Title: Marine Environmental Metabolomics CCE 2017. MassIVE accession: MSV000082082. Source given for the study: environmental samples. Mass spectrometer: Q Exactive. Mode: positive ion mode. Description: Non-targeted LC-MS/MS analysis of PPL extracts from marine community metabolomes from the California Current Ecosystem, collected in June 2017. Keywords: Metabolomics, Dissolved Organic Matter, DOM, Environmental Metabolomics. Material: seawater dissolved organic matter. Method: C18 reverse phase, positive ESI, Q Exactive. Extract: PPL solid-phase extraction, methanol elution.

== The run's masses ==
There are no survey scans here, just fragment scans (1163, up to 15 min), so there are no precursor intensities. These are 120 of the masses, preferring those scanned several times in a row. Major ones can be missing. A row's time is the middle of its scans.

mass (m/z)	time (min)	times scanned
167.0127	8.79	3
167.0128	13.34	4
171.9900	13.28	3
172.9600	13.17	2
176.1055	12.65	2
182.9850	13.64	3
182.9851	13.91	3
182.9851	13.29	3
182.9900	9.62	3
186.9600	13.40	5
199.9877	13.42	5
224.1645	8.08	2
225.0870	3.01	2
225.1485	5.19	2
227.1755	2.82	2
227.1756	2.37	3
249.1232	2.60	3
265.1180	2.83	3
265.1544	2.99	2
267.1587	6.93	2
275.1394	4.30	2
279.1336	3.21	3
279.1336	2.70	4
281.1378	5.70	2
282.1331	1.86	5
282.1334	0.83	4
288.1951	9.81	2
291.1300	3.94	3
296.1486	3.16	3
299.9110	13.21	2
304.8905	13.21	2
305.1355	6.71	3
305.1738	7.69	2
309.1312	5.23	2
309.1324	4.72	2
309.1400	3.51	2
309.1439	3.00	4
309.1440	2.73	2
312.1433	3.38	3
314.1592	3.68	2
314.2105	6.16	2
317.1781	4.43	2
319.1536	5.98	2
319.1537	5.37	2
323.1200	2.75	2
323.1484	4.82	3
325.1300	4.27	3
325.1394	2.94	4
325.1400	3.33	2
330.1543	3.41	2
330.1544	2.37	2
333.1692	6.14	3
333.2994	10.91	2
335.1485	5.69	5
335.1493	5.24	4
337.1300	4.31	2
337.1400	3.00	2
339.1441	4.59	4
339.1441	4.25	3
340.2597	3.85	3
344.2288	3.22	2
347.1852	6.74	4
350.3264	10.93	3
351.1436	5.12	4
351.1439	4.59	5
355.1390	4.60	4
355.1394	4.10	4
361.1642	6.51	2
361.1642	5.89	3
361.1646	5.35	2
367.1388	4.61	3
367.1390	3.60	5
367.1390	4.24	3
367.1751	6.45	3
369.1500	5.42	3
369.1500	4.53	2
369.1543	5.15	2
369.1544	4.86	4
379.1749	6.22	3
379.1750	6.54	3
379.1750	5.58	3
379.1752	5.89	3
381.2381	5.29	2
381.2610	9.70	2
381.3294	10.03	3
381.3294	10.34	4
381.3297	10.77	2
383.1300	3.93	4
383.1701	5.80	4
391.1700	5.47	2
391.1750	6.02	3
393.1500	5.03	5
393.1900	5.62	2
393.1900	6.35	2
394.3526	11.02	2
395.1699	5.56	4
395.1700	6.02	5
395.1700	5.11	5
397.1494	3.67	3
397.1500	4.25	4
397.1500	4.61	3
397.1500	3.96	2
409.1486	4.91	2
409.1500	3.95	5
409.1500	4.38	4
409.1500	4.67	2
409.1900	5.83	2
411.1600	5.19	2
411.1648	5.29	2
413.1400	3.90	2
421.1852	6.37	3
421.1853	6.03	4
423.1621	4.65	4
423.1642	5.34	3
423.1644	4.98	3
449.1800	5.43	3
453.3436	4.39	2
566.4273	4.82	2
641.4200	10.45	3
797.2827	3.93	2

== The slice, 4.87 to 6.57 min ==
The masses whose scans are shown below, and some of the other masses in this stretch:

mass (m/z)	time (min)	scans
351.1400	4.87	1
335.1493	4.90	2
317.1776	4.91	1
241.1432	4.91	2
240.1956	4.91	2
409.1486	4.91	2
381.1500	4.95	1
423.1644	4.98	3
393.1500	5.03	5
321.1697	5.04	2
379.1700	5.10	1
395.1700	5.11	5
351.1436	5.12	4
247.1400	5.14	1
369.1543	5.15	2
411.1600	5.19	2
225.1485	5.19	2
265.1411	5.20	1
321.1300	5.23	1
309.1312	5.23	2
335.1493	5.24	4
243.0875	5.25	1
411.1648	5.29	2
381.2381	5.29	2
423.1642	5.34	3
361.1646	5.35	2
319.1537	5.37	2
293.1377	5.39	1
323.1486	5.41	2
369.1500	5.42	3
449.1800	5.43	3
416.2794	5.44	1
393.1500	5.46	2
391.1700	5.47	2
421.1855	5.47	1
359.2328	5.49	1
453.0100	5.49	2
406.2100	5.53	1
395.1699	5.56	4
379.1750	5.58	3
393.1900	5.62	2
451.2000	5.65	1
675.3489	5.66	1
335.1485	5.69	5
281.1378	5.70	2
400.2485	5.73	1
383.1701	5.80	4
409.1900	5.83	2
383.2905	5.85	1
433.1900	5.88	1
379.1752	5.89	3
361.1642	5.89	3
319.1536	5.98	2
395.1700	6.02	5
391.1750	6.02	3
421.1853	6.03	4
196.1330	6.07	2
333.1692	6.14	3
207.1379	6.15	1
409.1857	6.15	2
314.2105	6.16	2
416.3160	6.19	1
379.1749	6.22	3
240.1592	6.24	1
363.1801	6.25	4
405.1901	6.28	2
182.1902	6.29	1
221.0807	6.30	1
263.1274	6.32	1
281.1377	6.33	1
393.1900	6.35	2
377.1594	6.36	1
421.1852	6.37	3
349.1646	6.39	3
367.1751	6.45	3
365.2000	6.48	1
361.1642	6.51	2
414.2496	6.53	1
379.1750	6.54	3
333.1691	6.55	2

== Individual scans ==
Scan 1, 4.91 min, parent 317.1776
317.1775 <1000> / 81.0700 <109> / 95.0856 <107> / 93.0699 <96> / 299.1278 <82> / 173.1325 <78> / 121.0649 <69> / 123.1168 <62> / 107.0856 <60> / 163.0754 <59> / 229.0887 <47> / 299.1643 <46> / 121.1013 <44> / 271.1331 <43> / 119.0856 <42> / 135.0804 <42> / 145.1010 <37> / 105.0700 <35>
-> Small ions: 173.1325 C13H17+, 123.1168 C9H15+, 121.1013 C9H13+, 119.0856 C9H11+, 107.0856 C8H11+, 105.0700 C8H9+, 95.0856 C7H11+, 93.0699 C7H9+, 81.0700 C6H9+. Tentative formulas, best first: C16H29O4S+ 0.47. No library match.

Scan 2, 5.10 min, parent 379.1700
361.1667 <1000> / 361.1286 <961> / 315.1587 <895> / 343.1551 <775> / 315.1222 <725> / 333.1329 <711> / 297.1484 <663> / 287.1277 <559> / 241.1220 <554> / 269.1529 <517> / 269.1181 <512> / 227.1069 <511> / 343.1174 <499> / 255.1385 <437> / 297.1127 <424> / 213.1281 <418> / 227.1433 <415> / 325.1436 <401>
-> Probably not a sample metabolite as such: calcium adduct ion, CaC15H33NO5S+. (p = 0.65)

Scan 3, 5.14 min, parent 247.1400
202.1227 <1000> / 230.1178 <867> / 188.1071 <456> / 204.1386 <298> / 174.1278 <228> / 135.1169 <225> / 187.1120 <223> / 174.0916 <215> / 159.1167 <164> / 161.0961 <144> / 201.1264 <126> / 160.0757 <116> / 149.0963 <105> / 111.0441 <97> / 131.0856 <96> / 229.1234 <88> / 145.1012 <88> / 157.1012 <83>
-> Small ions: 174.1278 C12H16N+, 149.0963 C10H13O+, 135.1169 C10H15+, 111.0441 C6H7O2+. Formula: undetermined. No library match.

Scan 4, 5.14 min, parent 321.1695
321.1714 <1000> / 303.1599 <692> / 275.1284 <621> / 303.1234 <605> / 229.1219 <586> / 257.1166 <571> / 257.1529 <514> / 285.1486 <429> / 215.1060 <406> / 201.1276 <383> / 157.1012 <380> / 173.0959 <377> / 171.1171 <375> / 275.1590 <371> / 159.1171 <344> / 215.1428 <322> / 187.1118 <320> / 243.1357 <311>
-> C18H25O5+; most likely C18H24O5 as [M+H]+. No structure assigned. (p = 0.88).
Assigned peaks: 157.1012 C12H13+ (C6H12O5 lost); 159.1171 C12H15+ (C6H10O5 lost); 171.1171 C13H15+ (C5H10O5 lost); 173.0959 C12H13O+ (C6H12O4 lost); 187.1118 C13H15O+ (C5H10O4 lost); 201.1276 C14H17O+ (C4H8O4 lost); 215.1060 C14H15O2+ (C4H10O3 lost); 215.1428 C15H19O+ (C3H6O4 lost); 229.1219 C15H17O2+ (C3H8O3 lost); 257.1166 C16H17O3+; 257.1529 C17H21O2+ (CH2O2 + H2O lost); 275.1284 C16H19O4+ (C2H6O lost); 285.1486 C18H21O3+ (2 H2O lost); 303.1599 C18H23O4+ (H2O lost); 321.1714 C18H25O5+ precursor

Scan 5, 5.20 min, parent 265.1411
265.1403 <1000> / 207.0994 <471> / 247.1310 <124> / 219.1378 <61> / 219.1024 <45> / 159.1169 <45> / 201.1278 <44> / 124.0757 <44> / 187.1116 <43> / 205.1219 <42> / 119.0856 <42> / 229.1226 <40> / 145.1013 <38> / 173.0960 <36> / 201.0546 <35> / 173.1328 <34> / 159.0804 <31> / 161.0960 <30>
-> C13H22NaO4+; most likely C13H22O4 as [M+Na]+. No structure assigned. (p = 0.82).
Assigned peaks: 119.0856 C9H11+; 159.0804 C11H11O+; 159.1169 C12H15+; 161.0960 C11H13O+; 173.0960 C12H13O+; 173.1328 C13H17+; 187.1116 C13H15O+; 205.1219 C13H17O2+; 207.0994 C10H16NaO3+ (C3H6O lost); 247.1310 C13H20NaO3+ (H2O lost); 265.1403 C13H22NaO4+ precursor

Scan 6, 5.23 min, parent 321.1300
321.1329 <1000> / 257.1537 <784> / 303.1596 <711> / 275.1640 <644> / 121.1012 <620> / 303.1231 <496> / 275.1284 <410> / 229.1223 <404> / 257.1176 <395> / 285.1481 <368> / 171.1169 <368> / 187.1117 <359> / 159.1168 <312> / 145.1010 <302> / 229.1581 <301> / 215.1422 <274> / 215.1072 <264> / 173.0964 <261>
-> Ion formula probably C17H21O6+. (p = 0.79).
Assigned peaks: 121.1012 C9H13+; 159.1168 C12H15+ (C5H6O6 lost); 171.1169 C13H15+ (C4H6O6 lost); 173.0964 C12H13O+ (C5H8O5 lost); 187.1117 C13H15O+ (C4H6O5 lost); 215.1072 C14H15O2+ (C3H6O4 lost); 215.1422 C15H19O+ (C2H2O5 lost); 229.1223 C15H17O2+ (C2H4O4 lost); 257.1176 C16H17O3+ (CH2O2 + H2O lost); 275.1284 C16H19O4+ (CH2O2 lost); 303.1231 C17H19O5+ (H2O lost); 321.1329 C17H21O6+ precursor

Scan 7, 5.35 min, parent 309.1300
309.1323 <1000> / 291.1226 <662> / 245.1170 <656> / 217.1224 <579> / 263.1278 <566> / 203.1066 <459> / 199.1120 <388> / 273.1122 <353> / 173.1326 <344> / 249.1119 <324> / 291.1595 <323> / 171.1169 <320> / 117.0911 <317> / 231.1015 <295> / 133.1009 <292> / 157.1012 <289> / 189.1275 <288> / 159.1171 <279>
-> Small ions: 171.1169 C13H15+, 159.1171 C12H15+, 157.1012 C12H13+, 133.1009 C10H13+, 117.0911 C6H13O2+. Formula: undetermined. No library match.

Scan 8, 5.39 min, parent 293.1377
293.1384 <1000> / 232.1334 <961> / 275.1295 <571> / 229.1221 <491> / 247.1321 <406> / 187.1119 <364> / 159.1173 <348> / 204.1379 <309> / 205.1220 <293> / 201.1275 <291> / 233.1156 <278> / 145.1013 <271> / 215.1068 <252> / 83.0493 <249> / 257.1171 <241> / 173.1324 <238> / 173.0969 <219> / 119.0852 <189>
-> The ion is C16H21O5+. (p = 1.00).
Assigned peaks: 83.0493 C5H7O+; 119.0852 C9H11+ (C7H10O5 lost); 159.1173 C12H15+ (C4H6O5 lost); 173.0969 C12H13O+ (C4H8O4 lost); 173.1324 C13H17+ (C3H4O5 lost); 187.1119 C13H15O+ (C3H6O4 lost); 201.1275 C14H17O+ (C2H4O4 lost); 205.1220 C13H17O2+ (C3H4O3 lost); 215.1068 C14H15O2+ (C2H6O3 lost); 229.1221 C15H17O2+ (CH2O2 + H2O lost); 247.1321 C15H19O3+ (CH2O2 lost); 257.1171 C16H17O3+ (2 H2O lost); 293.1384 C16H21O5+ precursor

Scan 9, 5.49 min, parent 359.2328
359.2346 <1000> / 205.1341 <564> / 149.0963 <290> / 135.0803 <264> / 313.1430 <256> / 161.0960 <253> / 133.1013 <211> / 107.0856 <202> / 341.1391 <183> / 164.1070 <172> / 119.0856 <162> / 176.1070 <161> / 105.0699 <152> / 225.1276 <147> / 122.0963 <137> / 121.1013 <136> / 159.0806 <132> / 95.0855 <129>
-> C21H31N2O3+; most likely C21H30N2O3 as [M+H]+. No structure assigned. A better scan would help confirm this. (p = 0.76).
Assigned peaks: 95.0855 C7H11+; 105.0699 C8H9+; 107.0856 C8H11+; 119.0856 C9H11+; 121.1013 C9H13+; 122.0963 C8H12N+; 133.1013 C10H13+; 135.0803 C9H11O+; 149.0963 C10H13O+; 159.0806 C11H11O+; 161.0960 C11H13O+ (C10H18N2O2 lost); 164.1070 C10H14NO+ (C11H17NO2 lost); 176.1070 C11H14NO+ (C10H17NO2 lost); 205.1341 C12H17N2O+ (C9H14O2 lost); 225.1276 C16H17O+ (C5H14N2O2 lost); 359.2346 C21H31N2O3+ precursor

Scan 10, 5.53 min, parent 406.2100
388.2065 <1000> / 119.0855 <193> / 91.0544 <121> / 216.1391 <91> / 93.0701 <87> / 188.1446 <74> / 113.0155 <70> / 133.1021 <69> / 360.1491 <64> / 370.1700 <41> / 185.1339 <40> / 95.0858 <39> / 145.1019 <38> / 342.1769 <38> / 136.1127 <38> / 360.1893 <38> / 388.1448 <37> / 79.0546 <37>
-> Small ions: 119.0855 C9H11+, 93.0701 C7H9+, 91.0544 C7H7+. Formula: undetermined. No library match.

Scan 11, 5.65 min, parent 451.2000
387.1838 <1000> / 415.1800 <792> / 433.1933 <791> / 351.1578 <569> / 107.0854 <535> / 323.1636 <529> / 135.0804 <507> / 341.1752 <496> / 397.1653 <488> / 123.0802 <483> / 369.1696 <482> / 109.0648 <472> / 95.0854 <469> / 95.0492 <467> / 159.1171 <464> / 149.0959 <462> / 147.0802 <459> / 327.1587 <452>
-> Precursor loses 2 H2O to 415.1800, CH2O2 + H2O to 387.1838. Small ions: 159.1171 C12H15+, 149.0959 C10H13O+, 135.0804 C9H11O+, 123.0802 C8H11O+, 109.0648 C7H9O+, 107.0854 C8H11+, 95.0854 C7H11+, 95.0492 C6H7O+. Formula: undetermined. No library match.

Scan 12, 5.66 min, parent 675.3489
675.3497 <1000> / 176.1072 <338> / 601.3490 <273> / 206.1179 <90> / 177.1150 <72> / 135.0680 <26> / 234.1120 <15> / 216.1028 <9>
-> Precursor loses C2H2O3 to 601.3490. Tentative formulas, best first: C35H51N2O11+ 0.22. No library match.

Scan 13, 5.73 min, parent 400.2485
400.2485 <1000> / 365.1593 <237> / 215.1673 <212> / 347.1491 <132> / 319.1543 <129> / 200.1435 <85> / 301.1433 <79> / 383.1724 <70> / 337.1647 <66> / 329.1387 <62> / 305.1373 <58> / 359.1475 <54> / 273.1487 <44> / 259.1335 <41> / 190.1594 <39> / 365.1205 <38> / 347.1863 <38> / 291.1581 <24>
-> Ion formula probably C24H34NO4+. A better scan would help confirm this.

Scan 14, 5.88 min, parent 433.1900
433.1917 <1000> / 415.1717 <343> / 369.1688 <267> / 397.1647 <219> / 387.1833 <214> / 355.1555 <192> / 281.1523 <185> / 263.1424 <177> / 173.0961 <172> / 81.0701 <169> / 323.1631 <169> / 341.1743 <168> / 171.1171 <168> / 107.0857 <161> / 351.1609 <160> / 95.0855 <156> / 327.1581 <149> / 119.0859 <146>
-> Small ions: 171.1171 C13H15+, 119.0859 C9H11+, 107.0857 C8H11+, 95.0855 C7H11+, 81.0701 C6H9+. Formula: undetermined. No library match.

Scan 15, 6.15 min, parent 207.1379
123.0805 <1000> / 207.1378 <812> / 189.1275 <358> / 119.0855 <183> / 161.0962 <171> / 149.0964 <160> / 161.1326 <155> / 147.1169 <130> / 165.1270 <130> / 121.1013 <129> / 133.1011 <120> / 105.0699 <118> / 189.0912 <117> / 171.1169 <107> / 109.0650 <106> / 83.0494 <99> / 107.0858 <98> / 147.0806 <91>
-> The ion is C13H19O2+. (p = 1.00).
Structure candidates for C13H18O2 [M+H]+, most likely first: 4-Oxo-b-ionone, CC(=O)C=CC1=C(C)C(=O)CCC1(C)C: 0.08; 3,5,5-trimethyl-4-[(E)-3-oxobut-1-enyl]cyclohex-2-en-1-one, CC(=O)C=CC1C(C)=CC(=O)CC1(C)C: 0.05; CC1=CCC2(O1)C(C)=CC(=O)CC2(C)C: 0.05; other: 0.82
Assigned peaks: 83.0494 C5H7O+ (C8H12O lost); 105.0699 C8H9+ (C5H10O2 lost); 107.0858 C8H11+ (C5H8O2 lost); 109.0650 C7H9O+ (C6H10O lost); 119.0855 C9H11+ (C4H8O2 lost); 121.1013 C9H13+ (C4H6O2 lost); 123.0805 C8H11O+ (C5H8O lost); 133.1011 C10H13+ (C3H6O2 lost); 147.0806 C10H11O+ (C3H8O lost); 147.1169 C11H15+ (C2H4O2 lost); 149.0964 C10H13O+ (C3H6O lost); 161.0962 C11H13O+ (C2H6O lost); 161.1326 C12H17+ (CH2O2 lost); 165.1270 C11H17O+ (C2H2O lost); 171.1169 C13H15+ (2 H2O lost); 189.1275 C13H17O+ (H2O lost); 207.1378 C13H19O2+ precursor

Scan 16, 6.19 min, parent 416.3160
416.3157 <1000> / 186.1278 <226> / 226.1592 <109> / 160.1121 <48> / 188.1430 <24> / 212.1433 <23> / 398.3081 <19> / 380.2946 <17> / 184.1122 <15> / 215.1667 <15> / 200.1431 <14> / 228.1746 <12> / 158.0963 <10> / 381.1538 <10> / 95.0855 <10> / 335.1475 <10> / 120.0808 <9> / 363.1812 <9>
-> The ion is C26H42NO3+. (p = 0.91).
Assigned peaks: 95.0855 C7H11+; 158.0963 C11H12N+; 160.1121 C11H14N+; 184.1122 C13H14N+; 186.1278 C13H16N+; 188.1430 C13H18N+; 200.1431 C14H18N+; 212.1433 C15H18N+; 226.1592 C16H20N+ (C10H22O3 lost); 228.1746 C16H22N+ (C10H20O3 lost); 380.2946 C26H38NO+ (2 H2O lost); 416.3157 C26H42NO3+ precursor

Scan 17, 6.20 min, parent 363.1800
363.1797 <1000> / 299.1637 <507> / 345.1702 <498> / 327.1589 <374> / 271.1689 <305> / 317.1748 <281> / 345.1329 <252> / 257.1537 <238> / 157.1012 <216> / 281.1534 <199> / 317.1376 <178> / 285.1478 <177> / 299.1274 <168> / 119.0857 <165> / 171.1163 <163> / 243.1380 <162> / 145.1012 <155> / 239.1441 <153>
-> The ion is C20H27O6+. (p = 1.00).
Assigned peaks: 119.0857 C9H11+; 157.1012 C12H13+; 171.1163 C13H15+ (C7H12O6 lost); 243.1380 C16H19O2+ (C4H8O4 lost); 257.1537 C17H21O2+ (C3H6O4 lost); 271.1689 C18H23O2+ (C2H4O4 lost); 281.1534 C19H21O2+; 285.1478 C18H21O3+ (C2H6O3 lost); 299.1274 C18H19O4+; 299.1637 C19H23O3+ (CH2O2 + H2O lost); 317.1376 C18H21O5+ (C2H6O lost); 317.1748 C19H25O4+ (CH2O2 lost); 327.1589 C20H23O4+ (2 H2O lost); 345.1702 C20H25O5+ (H2O lost); 363.1797 C20H27O6+ precursor

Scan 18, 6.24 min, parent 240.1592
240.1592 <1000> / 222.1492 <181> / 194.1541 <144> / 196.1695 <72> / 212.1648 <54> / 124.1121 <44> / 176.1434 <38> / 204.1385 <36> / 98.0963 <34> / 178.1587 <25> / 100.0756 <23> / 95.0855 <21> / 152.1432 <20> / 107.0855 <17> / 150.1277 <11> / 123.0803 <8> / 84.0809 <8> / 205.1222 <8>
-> The ion is C13H22NO3+. (p = 1.00).
Assigned peaks: 84.0809 C5H10N+ (C8H12O3 lost); 95.0855 C7H11+ (C6H11NO3 lost); 98.0963 C6H12N+ (C7H10O3 lost); 100.0756 C5H10NO+ (C8H12O2 lost); 107.0855 C8H11+ (C5H11NO3 lost); 123.0803 C8H11O+ (C5H11NO2 lost); 124.1121 C8H14N+ (C5H8O3 lost); 150.1277 C10H16N+ (C3H6O3 lost); 152.1432 C10H18N+ (C3H4O3 lost); 176.1434 C12H18N+ (CH2O2 + H2O lost); 178.1587 C12H20N+ (CH2O3 lost); 194.1541 C12H20NO+ (CH2O2 lost); 196.1695 C12H22NO+ (CO2 lost); 204.1385 C13H18NO+ (2 H2O lost); 205.1222 C13H17O2+ (H2O + NH3 lost); 212.1648 C12H22NO2+ (CO lost); 222.1492 C13H20NO2+ (H2O lost); 240.1592 C13H22NO3+ precursor

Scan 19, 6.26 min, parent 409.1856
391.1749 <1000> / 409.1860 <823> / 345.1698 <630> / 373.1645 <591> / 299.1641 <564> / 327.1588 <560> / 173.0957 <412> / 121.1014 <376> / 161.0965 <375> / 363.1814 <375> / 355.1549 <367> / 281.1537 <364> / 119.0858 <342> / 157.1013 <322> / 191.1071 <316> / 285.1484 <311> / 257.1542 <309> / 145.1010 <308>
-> C21H29O8+; most likely C21H28O8 as [M+H]+. No structure assigned. (p = 0.95).
Assigned peaks: 119.0858 C9H11+; 121.1014 C9H13+; 157.1013 C12H13+; 161.0965 C11H13O+; 173.0957 C12H13O+; 191.1071 C12H15O2+; 257.1542 C17H21O2+ (C4H8O6 lost); 281.1537 C19H21O2+; 285.1484 C18H21O3+ (C3H8O5 lost); 299.1641 C19H23O3+ (C2H6O5 lost); 327.1588 C20H23O4+; 345.1698 C20H25O5+ (CH2O2 + H2O lost); 355.1549 C21H23O5+ (3 H2O lost); 363.1814 C20H27O6+ (CH2O2 lost); 373.1645 C21H25O6+ (2 H2O lost); 391.1749 C21H27O7+ (H2O lost); 409.1860 C21H29O8+ precursor

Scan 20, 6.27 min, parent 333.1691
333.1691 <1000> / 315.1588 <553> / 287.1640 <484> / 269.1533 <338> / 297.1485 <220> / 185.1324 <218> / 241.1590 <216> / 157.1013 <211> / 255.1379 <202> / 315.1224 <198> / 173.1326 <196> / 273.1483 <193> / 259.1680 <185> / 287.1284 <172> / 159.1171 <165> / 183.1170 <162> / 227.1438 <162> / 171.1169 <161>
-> The ion is C19H25O5+. (p = 1.00).
Assigned peaks: 157.1013 C12H13+ (C7H12O5 lost); 159.1171 C12H15+ (C7H10O5 lost); 171.1169 C13H15+ (C6H10O5 lost); 173.1326 C13H17+ (C6H8O5 lost); 183.1170 C14H15+ (C5H10O5 lost); 185.1324 C14H17+ (C5H8O5 lost); 227.1438 C16H19O+ (C3H6O4 lost); 241.1590 C17H21O+ (C2H4O4 lost); 255.1379 C17H19O2+ (C2H6O3 lost); 269.1533 C18H21O2+ (CH2O2 + H2O lost); 273.1483 C17H21O3+ (C2H4O2 lost); 287.1284 C17H19O4+ (C2H6O lost); 287.1640 C18H23O3+ (CH2O2 lost); 297.1485 C19H21O3+ (2 H2O lost); 315.1588 C19H23O4+ (H2O lost); 333.1691 C19H25O5+ precursor

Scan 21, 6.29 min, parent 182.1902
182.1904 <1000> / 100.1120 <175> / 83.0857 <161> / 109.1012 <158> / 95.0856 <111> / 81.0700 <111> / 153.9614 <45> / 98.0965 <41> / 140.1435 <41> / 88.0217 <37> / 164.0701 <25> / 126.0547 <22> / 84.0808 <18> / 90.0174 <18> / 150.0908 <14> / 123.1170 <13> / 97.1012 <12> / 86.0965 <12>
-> The ion is C12H24N+. (p = 1.00). Likely class: Organonitrogen compounds.
Assigned peaks: 81.0700 C6H9+ (C6H15N lost); 83.0857 C6H11+ (C6H13N lost); 84.0808 C5H10N+ (C7H14 lost); 86.0965 C5H12N+ (C7H12 lost); 95.0856 C7H11+ (C5H13N lost); 97.1012 C7H13+ (C5H11N lost); 98.0965 C6H12N+ (C6H12 lost); 100.1120 C6H14N+ (C6H10 lost); 109.1012 C8H13+ (C4H11N lost); 123.1170 C9H15+ (C3H9N lost); 140.1435 C9H18N+ (C3H6 lost); 182.1904 C12H24N+ precursor

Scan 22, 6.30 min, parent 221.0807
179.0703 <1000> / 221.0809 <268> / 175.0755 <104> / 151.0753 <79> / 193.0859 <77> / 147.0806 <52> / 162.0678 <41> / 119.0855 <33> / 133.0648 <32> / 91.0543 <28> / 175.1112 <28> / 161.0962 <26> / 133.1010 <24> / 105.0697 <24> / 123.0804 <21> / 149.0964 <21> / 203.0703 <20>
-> The ion is C12H13O4+. (p = 1.00).
Assigned peaks: 147.0806 C10H11O+ (C2H2O3 lost); 151.0753 C9H11O2+ (C3H2O2 lost); 175.0755 C11H11O2+ (CH2O2 lost); 179.0703 C10H11O3+ (C2H2O lost); 193.0859 C11H13O3+ (CO lost); 221.0809 C12H13O4+ precursor

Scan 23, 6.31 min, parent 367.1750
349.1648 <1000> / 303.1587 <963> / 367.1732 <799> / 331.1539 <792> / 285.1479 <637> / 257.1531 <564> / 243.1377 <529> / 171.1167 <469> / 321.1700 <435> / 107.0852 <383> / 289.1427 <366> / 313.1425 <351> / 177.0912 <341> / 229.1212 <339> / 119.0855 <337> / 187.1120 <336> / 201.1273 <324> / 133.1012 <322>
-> The ion is C19H27O7+. (p = 1.00).
Assigned peaks: 107.0852 C8H11+; 119.0855 C9H11+; 133.1012 C10H13+; 171.1167 C13H15+ (C6H12O7 lost); 177.0912 C11H13O2+ (C8H14O5 lost); 187.1120 C13H15O+ (C6H12O6 lost); 201.1273 C14H17O+ (C5H10O6 lost); 243.1377 C16H19O2+ (C3H8O5 lost); 257.1531 C17H21O2+ (C2H6O5 lost); 285.1479 C18H21O3+; 289.1427 C17H21O4+ (C2H6O3 lost); 303.1587 C18H23O4+ (CH2O2 + H2O lost); 313.1425 C19H21O4+ (3 H2O lost); 321.1700 C18H25O5+ (CH2O2 lost); 331.1539 C19H23O5+ (2 H2O lost); 349.1648 C19H25O6+ (H2O lost); 367.1732 C19H27O7+ precursor

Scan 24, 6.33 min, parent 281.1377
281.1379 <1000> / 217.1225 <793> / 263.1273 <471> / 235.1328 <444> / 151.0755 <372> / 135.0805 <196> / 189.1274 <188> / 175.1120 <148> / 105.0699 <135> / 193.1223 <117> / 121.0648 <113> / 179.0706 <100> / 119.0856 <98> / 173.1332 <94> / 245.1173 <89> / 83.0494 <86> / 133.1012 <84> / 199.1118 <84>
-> C15H21O5+; most likely C15H20O5 as [M+H]+. No structure assigned. (p = 0.93).
Assigned peaks: 83.0494 C5H7O+ (C10H14O4 lost); 105.0699 C8H9+ (C7H12O5 lost); 119.0856 C9H11+ (C6H10O5 lost); 121.0648 C8H9O+ (C7H12O4 lost); 133.1012 C10H13+ (C5H8O5 lost); 135.0805 C9H11O+ (C6H10O4 lost); 151.0755 C9H11O2+ (C6H10O3 lost); 173.1332 C13H17+ (C2H4O5 lost); 175.1120 C12H15O+ (C3H6O4 lost); 179.0706 C10H11O3+ (C5H10O2 lost); 189.1274 C13H17O+ (C2H4O4 lost); 193.1223 C12H17O2+ (C3H4O3 lost); 199.1118 C14H15O+; 217.1225 C14H17O2+ (CH2O2 + H2O lost); 235.1328 C14H19O3+ (CH2O2 lost); 245.1173 C15H17O3+ (2 H2O lost); 263.1273 C15H19O4+ (H2O lost); 281.1379 C15H21O5+ precursor

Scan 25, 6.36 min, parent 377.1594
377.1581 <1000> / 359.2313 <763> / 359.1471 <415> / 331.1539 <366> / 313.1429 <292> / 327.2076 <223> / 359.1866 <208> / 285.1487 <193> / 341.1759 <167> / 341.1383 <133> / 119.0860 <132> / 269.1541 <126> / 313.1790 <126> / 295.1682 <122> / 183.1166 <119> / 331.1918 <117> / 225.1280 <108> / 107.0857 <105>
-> Ion formula probably C20H25O7+. (p = 0.88).
Assigned peaks: 107.0857 C8H11+; 119.0860 C9H11+; 183.1166 C14H15+ (C6H10O7 lost); 225.1280 C16H17O+ (C4H8O6 lost); 269.1541 C18H21O2+ (C2H4O5 lost); 285.1487 C18H21O3+ (C2H4O4 lost); 313.1429 C19H21O4+ (CH2O2 + H2O lost); 331.1539 C19H23O5+ (CH2O2 lost); 341.1383 C20H21O5+ (2 H2O lost); 377.1581 C20H25O7+ precursor

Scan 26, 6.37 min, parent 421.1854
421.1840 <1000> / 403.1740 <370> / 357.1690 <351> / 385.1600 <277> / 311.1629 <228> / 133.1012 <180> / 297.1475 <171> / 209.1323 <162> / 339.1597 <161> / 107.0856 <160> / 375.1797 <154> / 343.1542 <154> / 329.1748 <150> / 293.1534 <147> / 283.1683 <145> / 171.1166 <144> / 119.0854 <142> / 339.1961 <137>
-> C22H29O8+; most likely C22H28O8 as [M+H]+. No structure assigned. (p = 0.84).
Structure candidates for C22H28O8 [M+H]+, most likely first: CC1CC12C(=O)C1=C(C(=O)C2O)C2(C)CCCC(C)(CC(=O)O)C2C(O)C1OC=O: 0.10; other: 0.90
Assigned peaks: 107.0856 C8H11+; 119.0854 C9H11+; 133.1012 C10H13+; 171.1166 C13H15+; 209.1323 C16H17+; 283.1683 C19H23O2+ (C3H6O6 lost); 293.1534 C20H21O2+; 297.1475 C19H21O3+ (C3H8O5 lost); 329.1748 C20H25O4+ (C2H4O4 lost); 339.1597 C21H23O4+; 343.1542 C20H23O5+ (C2H6O3 lost); 357.1690 C21H25O5+ (CH2O2 + H2O lost); 375.1797 C21H27O6+ (CH2O2 lost); 403.1740 C22H27O7+ (H2O lost); 421.1840 C22H29O8+ precursor

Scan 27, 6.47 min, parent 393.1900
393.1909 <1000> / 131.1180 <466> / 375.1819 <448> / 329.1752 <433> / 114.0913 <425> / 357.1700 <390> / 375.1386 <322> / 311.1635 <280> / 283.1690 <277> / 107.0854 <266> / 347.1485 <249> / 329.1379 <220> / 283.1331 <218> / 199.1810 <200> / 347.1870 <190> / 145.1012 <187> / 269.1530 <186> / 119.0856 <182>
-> C21H29O7+; most likely C21H28O7 as [M+H]+. No structure assigned. A better scan would help confirm this. (p = 0.82).
Assigned peaks: 107.0854 C8H11+; 119.0856 C9H11+; 269.1530 C18H21O2+ (C3H8O5 lost); 283.1331 C18H19O3+; 283.1690 C19H23O2+ (C2H6O5 lost); 311.1635 C20H23O3+; 329.1379 C19H21O5+; 329.1752 C20H25O4+ (CH2O2 + H2O lost); 347.1485 C19H23O6+ (C2H6O lost); 357.1700 C21H25O5+ (2 H2O lost); 393.1909 C21H29O7+ precursor

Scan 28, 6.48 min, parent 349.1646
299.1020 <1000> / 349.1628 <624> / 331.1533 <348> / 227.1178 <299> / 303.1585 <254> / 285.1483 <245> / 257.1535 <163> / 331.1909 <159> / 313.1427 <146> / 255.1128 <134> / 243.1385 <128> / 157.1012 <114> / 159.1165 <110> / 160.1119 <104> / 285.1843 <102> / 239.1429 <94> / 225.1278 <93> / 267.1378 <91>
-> The ion is C19H25O6+.

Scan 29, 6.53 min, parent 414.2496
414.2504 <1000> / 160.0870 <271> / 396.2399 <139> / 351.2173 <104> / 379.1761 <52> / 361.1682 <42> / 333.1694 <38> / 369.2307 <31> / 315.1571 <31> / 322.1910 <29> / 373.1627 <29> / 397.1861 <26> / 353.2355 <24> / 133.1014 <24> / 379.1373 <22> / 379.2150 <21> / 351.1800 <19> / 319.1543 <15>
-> Ion formula probably C22H32N5O3+. (p = 0.65).
Assigned peaks: 133.1014 C10H13+; 160.0870 C9H10N3+; 315.1571 C17H21N3O3+•; 319.1543 C19H19N4O+; 322.1910 C20H24N3O+ (C2H8N2O2 lost); 351.2173 C21H27N4O+ (CH5NO2 lost); 396.2399 C22H30N5O2+ (H2O lost); 414.2504 C22H32N5O3+ precursor

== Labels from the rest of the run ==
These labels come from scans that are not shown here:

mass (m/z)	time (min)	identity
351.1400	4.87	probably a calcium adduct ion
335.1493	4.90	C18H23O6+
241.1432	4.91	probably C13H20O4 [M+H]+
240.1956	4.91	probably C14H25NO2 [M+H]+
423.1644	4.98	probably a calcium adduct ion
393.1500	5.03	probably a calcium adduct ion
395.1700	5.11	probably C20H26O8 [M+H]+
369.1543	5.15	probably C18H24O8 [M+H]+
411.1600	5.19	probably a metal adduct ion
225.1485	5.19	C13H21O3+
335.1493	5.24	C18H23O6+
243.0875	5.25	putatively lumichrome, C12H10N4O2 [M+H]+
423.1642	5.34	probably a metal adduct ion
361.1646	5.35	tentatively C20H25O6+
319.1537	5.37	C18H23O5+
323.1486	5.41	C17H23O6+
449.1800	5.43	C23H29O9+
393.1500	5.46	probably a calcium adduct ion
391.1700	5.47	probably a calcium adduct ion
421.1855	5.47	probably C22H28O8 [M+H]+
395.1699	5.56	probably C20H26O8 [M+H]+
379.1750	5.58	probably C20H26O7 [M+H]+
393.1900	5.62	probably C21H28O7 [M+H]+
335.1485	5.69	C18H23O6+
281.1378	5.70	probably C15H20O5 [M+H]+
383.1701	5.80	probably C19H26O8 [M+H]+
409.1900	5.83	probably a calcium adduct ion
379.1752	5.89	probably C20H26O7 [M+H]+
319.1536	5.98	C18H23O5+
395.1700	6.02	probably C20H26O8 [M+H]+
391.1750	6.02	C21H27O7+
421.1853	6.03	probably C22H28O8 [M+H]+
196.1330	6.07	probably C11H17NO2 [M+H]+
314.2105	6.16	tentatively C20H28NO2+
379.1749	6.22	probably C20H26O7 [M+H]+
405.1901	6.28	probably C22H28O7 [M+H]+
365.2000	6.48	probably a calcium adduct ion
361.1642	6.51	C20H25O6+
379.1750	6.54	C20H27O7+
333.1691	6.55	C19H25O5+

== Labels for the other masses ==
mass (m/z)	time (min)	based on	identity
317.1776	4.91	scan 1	unlabelled
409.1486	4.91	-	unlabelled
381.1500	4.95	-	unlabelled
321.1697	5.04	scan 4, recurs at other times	probably C18H24O5 [M+H]+ (perhaps background, or a peak's tail)
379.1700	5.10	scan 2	probably a calcium adduct ion
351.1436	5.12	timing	probably [M+H-H2O]+ of the molecule that gives 369.1543 (C18H24O8)
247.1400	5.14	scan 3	unlabelled
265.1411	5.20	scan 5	probably C13H22O4 [M+Na]+
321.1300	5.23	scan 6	tentatively C17H21O6+
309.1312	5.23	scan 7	unlabelled
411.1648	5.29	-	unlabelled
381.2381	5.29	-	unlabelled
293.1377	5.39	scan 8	C16H21O5+
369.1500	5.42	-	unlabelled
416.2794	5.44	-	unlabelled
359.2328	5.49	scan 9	probably C21H30N2O3 [M+H]+
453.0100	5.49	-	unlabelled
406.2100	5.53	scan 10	unlabelled
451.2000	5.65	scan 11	unlabelled
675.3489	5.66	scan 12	unlabelled
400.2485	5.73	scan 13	tentatively C24H34NO4+
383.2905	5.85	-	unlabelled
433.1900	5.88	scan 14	unlabelled
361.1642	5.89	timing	probably [M+H-H2O]+ of the molecule that gives 379.1752 (C20H26O7)
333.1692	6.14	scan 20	C19H25O5+
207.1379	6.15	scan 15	C13H19O2+
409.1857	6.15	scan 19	probably C21H28O8 [M+H]+
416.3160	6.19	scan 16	C26H42NO3+
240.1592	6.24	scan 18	C13H22NO3+
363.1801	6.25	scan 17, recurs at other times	C20H27O6+ (perhaps background, or a peak's tail)
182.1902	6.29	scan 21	C12H24N+
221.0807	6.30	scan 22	C12H13O4+
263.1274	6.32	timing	probably [M+H-H2O]+ of the molecule that gives 281.1377 (C15H20O5)
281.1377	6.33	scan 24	probably C15H20O5 [M+H]+
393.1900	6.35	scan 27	probably C21H28O7 [M+H]+
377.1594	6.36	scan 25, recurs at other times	tentatively C20H25O7+ (perhaps background, or a peak's tail)
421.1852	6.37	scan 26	probably C22H28O8 [M+H]+
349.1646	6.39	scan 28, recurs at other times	probably C19H25O6+ (perhaps background, or a peak's tail)
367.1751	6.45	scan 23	C19H27O7+
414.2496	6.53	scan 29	tentatively C22H32N5O3+

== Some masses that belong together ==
- At 5.15 min, 2 masses probably come from one molecule, C18H24O8: 369.1543 [M+H]+ and 351.1436 [M+H-H2O]+.
- At 5.89 min, 2 masses probably come from one molecule, C20H26O7: 379.1752 [M+H]+ and 361.1642 [M+H-H2O]+.
- At 6.33 min, 2 masses probably come from one molecule, C15H20O5: 281.1377 [M+H]+ and 263.1274 [M+H-H2O]+.